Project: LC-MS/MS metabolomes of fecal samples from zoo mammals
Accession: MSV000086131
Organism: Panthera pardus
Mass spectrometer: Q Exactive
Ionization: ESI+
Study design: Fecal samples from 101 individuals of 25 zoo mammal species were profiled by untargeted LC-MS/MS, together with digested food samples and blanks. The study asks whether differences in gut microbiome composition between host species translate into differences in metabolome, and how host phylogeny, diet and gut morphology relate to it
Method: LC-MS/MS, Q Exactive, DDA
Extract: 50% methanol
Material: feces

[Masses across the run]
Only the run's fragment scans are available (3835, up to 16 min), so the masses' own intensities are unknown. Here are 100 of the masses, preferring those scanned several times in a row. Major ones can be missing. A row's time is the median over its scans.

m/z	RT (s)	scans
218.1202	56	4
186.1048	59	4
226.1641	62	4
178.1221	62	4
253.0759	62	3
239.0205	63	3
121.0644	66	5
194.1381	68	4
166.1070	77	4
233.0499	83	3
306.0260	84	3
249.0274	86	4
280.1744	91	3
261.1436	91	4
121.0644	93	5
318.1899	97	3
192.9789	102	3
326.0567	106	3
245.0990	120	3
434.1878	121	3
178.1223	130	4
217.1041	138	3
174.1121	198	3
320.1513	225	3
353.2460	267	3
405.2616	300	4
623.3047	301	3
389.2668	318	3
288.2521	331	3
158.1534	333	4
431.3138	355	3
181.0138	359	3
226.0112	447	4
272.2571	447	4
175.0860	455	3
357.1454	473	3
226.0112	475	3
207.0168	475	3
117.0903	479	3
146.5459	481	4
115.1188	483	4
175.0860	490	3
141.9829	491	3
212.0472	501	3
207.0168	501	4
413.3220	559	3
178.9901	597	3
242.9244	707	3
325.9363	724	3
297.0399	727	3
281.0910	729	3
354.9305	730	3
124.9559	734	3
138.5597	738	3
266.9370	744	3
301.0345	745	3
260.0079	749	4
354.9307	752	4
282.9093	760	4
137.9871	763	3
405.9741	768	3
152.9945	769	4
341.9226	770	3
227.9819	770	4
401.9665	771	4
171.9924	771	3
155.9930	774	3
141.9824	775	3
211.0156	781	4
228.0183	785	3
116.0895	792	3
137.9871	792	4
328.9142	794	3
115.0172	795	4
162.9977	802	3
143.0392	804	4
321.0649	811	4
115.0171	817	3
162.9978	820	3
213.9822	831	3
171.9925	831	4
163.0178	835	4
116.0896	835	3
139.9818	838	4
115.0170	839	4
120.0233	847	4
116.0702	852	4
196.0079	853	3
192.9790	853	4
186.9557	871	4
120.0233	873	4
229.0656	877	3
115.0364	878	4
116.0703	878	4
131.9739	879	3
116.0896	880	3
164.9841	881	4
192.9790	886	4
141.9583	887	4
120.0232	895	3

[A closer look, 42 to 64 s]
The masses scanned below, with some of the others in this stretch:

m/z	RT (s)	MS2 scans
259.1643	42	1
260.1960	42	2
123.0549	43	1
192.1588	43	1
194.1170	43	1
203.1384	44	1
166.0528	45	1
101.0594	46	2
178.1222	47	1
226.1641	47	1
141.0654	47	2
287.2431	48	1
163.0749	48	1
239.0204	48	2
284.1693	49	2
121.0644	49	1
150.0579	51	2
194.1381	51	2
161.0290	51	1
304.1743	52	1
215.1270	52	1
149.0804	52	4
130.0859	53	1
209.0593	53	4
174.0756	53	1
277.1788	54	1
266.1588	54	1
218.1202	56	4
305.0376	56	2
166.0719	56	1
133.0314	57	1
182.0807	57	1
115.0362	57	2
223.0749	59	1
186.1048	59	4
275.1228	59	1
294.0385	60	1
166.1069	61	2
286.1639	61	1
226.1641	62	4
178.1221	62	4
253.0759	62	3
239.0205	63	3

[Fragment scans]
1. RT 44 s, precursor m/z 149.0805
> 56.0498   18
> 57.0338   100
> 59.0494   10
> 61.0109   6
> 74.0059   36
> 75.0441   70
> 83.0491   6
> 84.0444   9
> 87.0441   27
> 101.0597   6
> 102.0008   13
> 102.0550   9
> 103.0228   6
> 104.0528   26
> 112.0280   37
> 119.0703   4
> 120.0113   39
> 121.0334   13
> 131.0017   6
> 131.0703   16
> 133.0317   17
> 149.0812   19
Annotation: Ion formula C6H13O4+; adduct and structure open. Confidence 0.93.
Annotated peaks:
149.0812 = precursor
131.0703 = C6H11O3+ (H2O lost)
119.0703 = C5H11O3+ (CH2O lost)
101.0597 = C5H9O2+ (CH4O2 lost)
87.0441 = C4H7O2+ (C2H6O2 lost)
83.0491 = C5H7O+
75.0441 = C3H7O2+ (C3H6O2 lost)
59.0494 = C3H7O+ (C3H6O3 lost)
57.0338 = C3H5O+ (C3H8O3 lost)

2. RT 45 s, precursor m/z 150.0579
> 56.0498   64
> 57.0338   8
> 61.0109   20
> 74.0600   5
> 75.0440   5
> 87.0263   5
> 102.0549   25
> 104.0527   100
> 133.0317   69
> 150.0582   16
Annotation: [M+H]+ of Methionine (C5H11NO2S); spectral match. CSCCC(N)C(=O)O Isomers are not excluded.
Annotated peaks:
150.0582 = precursor
133.0317 = C5H9O2S+ (NH3 lost)
104.0527 = C4H10NS+ (CH2O2 lost)
102.0549 = C4H8NO2+ (CH4S lost)
87.0263 = C4H7S+ (CH5NO2 lost)
74.0600 = C3H8NO+ (C2H4OS lost)
61.0109 = C2H5S+ (C3H7NO2 lost)
56.0498 = C3H6N+ (C2H6O2S lost)

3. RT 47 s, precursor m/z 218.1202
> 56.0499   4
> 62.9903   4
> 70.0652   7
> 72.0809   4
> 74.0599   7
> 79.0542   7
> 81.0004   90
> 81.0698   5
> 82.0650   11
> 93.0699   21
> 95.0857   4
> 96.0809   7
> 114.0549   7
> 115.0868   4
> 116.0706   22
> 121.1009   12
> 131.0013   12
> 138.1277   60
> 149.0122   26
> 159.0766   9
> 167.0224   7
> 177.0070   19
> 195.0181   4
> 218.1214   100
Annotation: Ion C10H20NO2S+, likely [M+H]+ of C10H19NO2S; structure open. Confidence 0.92.
Ranked candidates for C10H19NO2S [M+H]+:
9-methylsulfonylnonanenitrile, CS(=O)(=O)CCCCCCCCC#N 46%
other 54%
Annotated peaks:
218.1214 = precursor
138.1277 = C9H16N+ (CH4O2S lost)
121.1009 = C9H13+
116.0706 = C5H10NO2+ (C5H10S lost)
114.0549 = C5H8NO2+ (C5H12S lost)
96.0809 = C6H10N+ (C4H10O2S lost)
95.0857 = C7H11+ (C3H9NO2S lost)
93.0699 = C7H9+
82.0650 = C5H8N+ (C5H12O2S lost)
81.0698 = C6H9+ (C4H11NO2S lost)
81.0004 = CH5O2S+ (C9H15N lost)
79.0542 = C6H7+
74.0599 = C3H8NO+ (C7H12OS lost)
72.0809 = C4H10N+ (C6H10O2S lost)
70.0652 = C4H8N+ (C6H12O2S lost)
62.9903 = CH3OS+ (C9H17NO lost)
56.0499 = C3H6N+ (C7H14O2S lost)

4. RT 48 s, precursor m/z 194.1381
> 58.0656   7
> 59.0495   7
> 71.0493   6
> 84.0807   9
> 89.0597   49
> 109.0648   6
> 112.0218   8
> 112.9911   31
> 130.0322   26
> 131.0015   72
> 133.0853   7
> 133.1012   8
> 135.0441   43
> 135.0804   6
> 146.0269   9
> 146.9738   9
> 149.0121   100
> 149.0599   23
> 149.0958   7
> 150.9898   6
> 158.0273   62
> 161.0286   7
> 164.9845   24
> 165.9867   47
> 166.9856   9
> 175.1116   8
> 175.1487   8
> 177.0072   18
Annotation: Ion formula probably C8H20NO4+. A better scan would help confirm this. Some main peaks are unassigned, so the spectrum may be mixed.

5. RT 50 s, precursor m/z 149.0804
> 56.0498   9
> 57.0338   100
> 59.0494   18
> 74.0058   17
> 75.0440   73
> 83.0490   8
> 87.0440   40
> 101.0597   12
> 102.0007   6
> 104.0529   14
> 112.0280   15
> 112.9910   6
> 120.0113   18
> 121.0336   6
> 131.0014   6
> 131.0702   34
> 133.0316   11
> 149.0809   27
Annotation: Ion formula C6H13O4+; adduct and structure open. Confidence 1.00.
Annotated peaks:
149.0809 = precursor
131.0702 = C6H11O3+ (H2O lost)
101.0597 = C5H9O2+ (CH4O2 lost)
87.0440 = C4H7O2+ (C2H6O2 lost)
83.0490 = C5H7O+
75.0440 = C3H7O2+ (C3H6O2 lost)
59.0494 = C3H7O+ (C3H6O3 lost)
57.0338 = C3H5O+ (C3H8O3 lost)

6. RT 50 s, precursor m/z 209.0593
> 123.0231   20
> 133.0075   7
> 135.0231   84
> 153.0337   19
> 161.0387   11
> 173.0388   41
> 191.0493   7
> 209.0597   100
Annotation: Probably not a sample metabolite as such: calcium adduct ion, CaC8H13N2O2+. A better scan would help confirm this. Confidence 0.69.

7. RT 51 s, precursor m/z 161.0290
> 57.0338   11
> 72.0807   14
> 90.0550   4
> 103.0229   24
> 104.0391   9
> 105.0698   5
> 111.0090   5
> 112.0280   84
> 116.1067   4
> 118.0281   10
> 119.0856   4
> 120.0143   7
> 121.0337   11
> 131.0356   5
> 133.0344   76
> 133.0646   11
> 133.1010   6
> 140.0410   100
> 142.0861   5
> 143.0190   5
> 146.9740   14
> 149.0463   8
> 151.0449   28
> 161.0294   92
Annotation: Probably not a sample metabolite as such: magnesium adduct ion, MgC5H8NO2Na+. Confidence 0.67.

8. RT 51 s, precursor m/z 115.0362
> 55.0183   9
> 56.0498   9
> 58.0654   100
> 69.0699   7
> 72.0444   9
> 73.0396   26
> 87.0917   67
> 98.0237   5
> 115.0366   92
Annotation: By mass alone: 73.0396 C2H5N2O+.

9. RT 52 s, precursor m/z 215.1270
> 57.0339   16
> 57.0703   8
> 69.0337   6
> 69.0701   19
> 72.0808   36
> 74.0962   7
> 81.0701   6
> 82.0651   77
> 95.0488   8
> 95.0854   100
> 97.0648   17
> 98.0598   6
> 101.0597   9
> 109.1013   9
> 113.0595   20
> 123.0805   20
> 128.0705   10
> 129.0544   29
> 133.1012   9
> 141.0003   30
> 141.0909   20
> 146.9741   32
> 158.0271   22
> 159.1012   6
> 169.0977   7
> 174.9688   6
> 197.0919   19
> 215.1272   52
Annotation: Ion formula probably C11H19O4+. Confidence 0.77.
Annotated peaks:
215.1272 = precursor
159.1012 = C8H15O3+ (C3H4O lost)
141.0909 = C8H13O2+ (C3H6O2 lost)
133.1012 = C10H13+
129.0544 = C6H9O3+ (C5H10O lost)
123.0805 = C8H11O+ (C3H8O3 lost)
113.0595 = C6H9O2+ (C5H10O2 lost)
109.1013 = C8H13+ (C3H6O4 lost)
101.0597 = C5H9O2+ (C6H10O2 lost)
97.0648 = C6H9O+ (C5H10O3 lost)
95.0854 = C7H11+ (C4H8O4 lost)
95.0488 = C6H7O+ (C5H12O3 lost)
81.0701 = C6H9+ (C5H10O4 lost)
69.0701 = C5H9+ (C6H10O4 lost)
69.0337 = C4H5O+ (C7H14O3 lost)
57.0703 = C4H9+ (C7H10O4 lost)
57.0339 = C3H5O+ (C8H14O3 lost)

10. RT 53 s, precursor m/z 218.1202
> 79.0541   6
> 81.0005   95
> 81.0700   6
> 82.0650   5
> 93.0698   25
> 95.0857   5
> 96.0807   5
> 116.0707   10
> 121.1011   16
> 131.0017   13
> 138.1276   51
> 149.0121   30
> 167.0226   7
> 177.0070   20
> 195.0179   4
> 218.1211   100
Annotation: Ion C10H20NO2S+, likely [M+H]+ of C10H19NO2S; structure open. Confidence 0.93.
Ranked candidates for C10H19NO2S [M+H]+:
9-methylsulfonylnonanenitrile, CS(=O)(=O)CCCCCCCCC#N 46%
other 54%
Annotated peaks:
218.1211 = precursor
138.1276 = C9H16N+ (CH4O2S lost)
121.1011 = C9H13+
116.0707 = C5H10NO2+ (C5H10S lost)
96.0807 = C6H10N+ (C4H10O2S lost)
95.0857 = C7H11+ (C3H9NO2S lost)
93.0698 = C7H9+
82.0650 = C5H8N+ (C5H12O2S lost)
81.0700 = C6H9+ (C4H11NO2S lost)
81.0005 = CH5O2S+ (C9H15N lost)
79.0541 = C6H7+

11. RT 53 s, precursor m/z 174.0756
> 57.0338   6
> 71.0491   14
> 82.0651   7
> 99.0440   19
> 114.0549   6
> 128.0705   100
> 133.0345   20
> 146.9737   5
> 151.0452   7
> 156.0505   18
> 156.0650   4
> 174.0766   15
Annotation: Ion C7H12NO4+, likely [M+H]+ of C7H11NO4; structure open. Confidence 0.96.
Ranked candidates for C7H11NO4 [M+H]+:
ACPD, NC1(C(=O)O)CCC(C(=O)O)C1 10%
other 90%
Annotated peaks:
174.0766 = precursor
156.0650 = C7H10NO3+ (H2O lost)
128.0705 = C6H10NO2+ (CH2O2 lost)
114.0549 = C5H8NO2+ (C2H4O2 lost)
99.0440 = C5H7O2+ (C2H5NO2 lost)
82.0651 = C5H8N+ (C2H4O4 lost)
71.0491 = C4H7O+ (C3H5NO3 lost)
57.0338 = C3H5O+ (C4H7NO3 lost)

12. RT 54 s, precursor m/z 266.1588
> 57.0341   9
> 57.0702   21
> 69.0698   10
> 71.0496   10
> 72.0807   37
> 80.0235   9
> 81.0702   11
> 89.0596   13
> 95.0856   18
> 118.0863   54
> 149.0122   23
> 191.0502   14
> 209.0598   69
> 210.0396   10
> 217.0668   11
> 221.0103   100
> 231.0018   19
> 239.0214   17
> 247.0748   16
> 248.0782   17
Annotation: By mass alone: 118.0863 C5H12NO2+, 95.0856 C7H11+, 89.0596 C4H9O2+, 81.0702 C6H9+, 72.0807 C4H10N+, 71.0496 C4H7O+, 69.0698 C5H9+, 57.0702 C4H9+.

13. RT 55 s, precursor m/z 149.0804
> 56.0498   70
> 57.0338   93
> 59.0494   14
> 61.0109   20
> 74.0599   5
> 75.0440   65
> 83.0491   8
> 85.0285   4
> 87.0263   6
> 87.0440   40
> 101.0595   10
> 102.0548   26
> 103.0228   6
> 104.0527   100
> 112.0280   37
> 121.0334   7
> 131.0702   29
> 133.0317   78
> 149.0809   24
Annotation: Ion formula C6H13O4+; adduct and structure open. Some main peaks are unassigned, so the spectrum may be mixed.

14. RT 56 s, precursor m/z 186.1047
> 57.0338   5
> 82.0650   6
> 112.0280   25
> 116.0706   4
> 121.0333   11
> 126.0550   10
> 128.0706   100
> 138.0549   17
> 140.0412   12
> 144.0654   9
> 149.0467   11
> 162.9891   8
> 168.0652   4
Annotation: By mass alone: 82.0650 C5H8N+.

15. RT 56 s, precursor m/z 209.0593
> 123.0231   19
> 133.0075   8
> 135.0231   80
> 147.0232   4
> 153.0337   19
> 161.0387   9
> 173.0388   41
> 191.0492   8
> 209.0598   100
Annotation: Probably not a sample metabolite as such: calcium adduct ion, CaC8H13N2O2+. A better scan would help confirm this. Confidence 0.69.

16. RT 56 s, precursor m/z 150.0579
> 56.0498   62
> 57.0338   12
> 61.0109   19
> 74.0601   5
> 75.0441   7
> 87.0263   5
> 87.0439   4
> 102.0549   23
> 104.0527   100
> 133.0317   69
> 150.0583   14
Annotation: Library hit: Methionine; C5H11NO2S; [M+H]+; CSCCC(N)C(=O)O.
Annotated peaks:
150.0583 = precursor
133.0317 = C5H9O2S+ (NH3 lost)
104.0527 = C4H10NS+ (CH2O2 lost)
102.0549 = C4H8NO2+ (CH4S lost)
87.0263 = C4H7S+ (CH5NO2 lost)
74.0601 = C3H8NO+ (C2H4OS lost)
61.0109 = C2H5S+ (C3H7NO2 lost)
56.0498 = C3H6N+ (C2H6O2S lost)

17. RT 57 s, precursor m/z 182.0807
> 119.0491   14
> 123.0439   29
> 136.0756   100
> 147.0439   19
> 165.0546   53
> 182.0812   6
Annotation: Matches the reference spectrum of Tyrosine. Formula C9H11NO3, ion [M+H]+, structure C(N)(Cc1ccc(O)cc1)C(=O)O.
Annotated peaks:
182.0812 = precursor
165.0546 = C9H9O3+ (NH3 lost)
147.0439 = C9H7O2+ (H2O + NH3 lost)
136.0756 = C8H10NO+ (CH2O2 lost)
123.0439 = C7H7O2+ (C2H5NO lost)
119.0491 = C8H7O+ (CH5NO2 lost)

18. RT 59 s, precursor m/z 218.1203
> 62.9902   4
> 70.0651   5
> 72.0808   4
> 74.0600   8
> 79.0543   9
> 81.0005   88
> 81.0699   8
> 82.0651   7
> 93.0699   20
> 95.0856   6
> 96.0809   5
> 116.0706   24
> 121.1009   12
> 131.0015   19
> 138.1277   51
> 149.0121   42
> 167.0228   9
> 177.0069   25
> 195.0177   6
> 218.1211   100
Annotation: Ion C10H20NO2S+, likely [M+H]+ of C10H19NO2S; structure open. Confidence 0.93.
Ranked candidates for C10H19NO2S [M+H]+:
9-methylsulfonylnonanenitrile, CS(=O)(=O)CCCCCCCCC#N 46%
other 54%
Annotated peaks:
218.1211 = precursor
138.1277 = C9H16N+ (CH4O2S lost)
121.1009 = C9H13+
116.0706 = C5H10NO2+ (C5H10S lost)
96.0809 = C6H10N+ (C4H10O2S lost)
95.0856 = C7H11+ (C3H9NO2S lost)
93.0699 = C7H9+
82.0651 = C5H8N+ (C5H12O2S lost)
81.0699 = C6H9+ (C4H11NO2S lost)
81.0005 = CH5O2S+ (C9H15N lost)
79.0543 = C6H7+
74.0600 = C3H8NO+ (C7H12OS lost)
72.0808 = C4H10N+ (C6H10O2S lost)
70.0651 = C4H8N+ (C6H12O2S lost)
62.9902 = CH3OS+ (C9H17NO lost)

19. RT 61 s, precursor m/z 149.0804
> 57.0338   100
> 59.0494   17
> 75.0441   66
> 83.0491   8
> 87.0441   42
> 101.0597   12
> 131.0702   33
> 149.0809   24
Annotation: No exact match. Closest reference: Ethylene glycol diglycidyl ether, C(COCC1CO1)OCC1CO1 ([M+H]+ 175.0965), shifted by -26.0157 (-C2H2). Formula C6H12O4, [M+H]+. Most simply C2H2 fewer, position undetermined. Treat the relationship as a lead only.
Annotated peaks:
149.0809 = precursor
131.0702 = C6H11O3+ (H2O lost)
101.0597 = C5H9O2+ (CH4O2 lost)
87.0441 = C4H7O2+ (C2H6O2 lost)
83.0491 = C5H7O+
75.0441 = C3H7O2+ (C3H6O2 lost)
59.0494 = C3H7O+ (C3H6O3 lost)
57.0338 = C3H5O+ (C3H8O3 lost)

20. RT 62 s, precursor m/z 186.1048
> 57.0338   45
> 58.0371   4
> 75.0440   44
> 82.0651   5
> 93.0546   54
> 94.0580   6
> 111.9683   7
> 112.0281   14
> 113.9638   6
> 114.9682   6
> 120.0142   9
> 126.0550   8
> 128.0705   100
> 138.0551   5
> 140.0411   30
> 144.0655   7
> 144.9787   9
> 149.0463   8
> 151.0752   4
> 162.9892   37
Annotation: By mass alone: 82.0651 C5H8N+.

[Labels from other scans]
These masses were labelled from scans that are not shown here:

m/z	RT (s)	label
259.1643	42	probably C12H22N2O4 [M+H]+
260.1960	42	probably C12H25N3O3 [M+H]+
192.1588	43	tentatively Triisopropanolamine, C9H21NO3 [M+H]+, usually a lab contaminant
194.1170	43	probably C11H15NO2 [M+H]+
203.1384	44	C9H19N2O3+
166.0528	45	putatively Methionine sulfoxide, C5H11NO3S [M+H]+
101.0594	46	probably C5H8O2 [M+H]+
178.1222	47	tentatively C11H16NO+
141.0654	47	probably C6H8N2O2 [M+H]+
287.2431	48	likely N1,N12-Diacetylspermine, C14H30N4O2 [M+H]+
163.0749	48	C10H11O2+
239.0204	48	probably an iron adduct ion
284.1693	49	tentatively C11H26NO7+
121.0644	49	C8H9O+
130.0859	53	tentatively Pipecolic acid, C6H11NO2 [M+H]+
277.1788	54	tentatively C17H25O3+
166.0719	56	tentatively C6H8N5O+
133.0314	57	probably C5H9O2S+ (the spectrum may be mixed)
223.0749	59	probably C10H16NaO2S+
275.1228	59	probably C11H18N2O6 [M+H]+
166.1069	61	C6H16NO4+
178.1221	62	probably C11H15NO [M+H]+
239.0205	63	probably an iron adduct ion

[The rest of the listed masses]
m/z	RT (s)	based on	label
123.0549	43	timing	probably [M+H-H2O]+ of the molecule that gives 141.0654 (C6H8N2O2)
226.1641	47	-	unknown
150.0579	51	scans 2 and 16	putatively Methionine, C5H11NO2S [M+H]+
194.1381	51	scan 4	tentatively C8H20NO4+ (the spectrum may be mixed)
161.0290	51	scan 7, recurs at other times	probably a magnesium adduct ion (perhaps background, or a peak's tail)
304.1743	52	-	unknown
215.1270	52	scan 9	tentatively C11H19O4+
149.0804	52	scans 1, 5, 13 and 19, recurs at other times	probably C6H12O4 [M+H]+ (perhaps background, or a peak's tail)
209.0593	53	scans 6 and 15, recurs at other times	probably a calcium adduct ion (perhaps background, or a peak's tail)
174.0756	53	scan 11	probably C7H11NO4 [M+H]+
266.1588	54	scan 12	unknown
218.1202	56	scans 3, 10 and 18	probably C10H19NO2S [M+H]+
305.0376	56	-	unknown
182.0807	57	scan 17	putatively Tyrosine, C9H11NO3 [M+H]+
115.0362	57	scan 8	unknown
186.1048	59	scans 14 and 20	unknown
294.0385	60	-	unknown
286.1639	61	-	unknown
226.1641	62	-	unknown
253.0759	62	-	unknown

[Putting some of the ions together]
- At 47 s, 2 masses probably come from one molecule, C6H8N2O2: 141.0654 [M+H]+ and 123.0549 [M+H-H2O]+.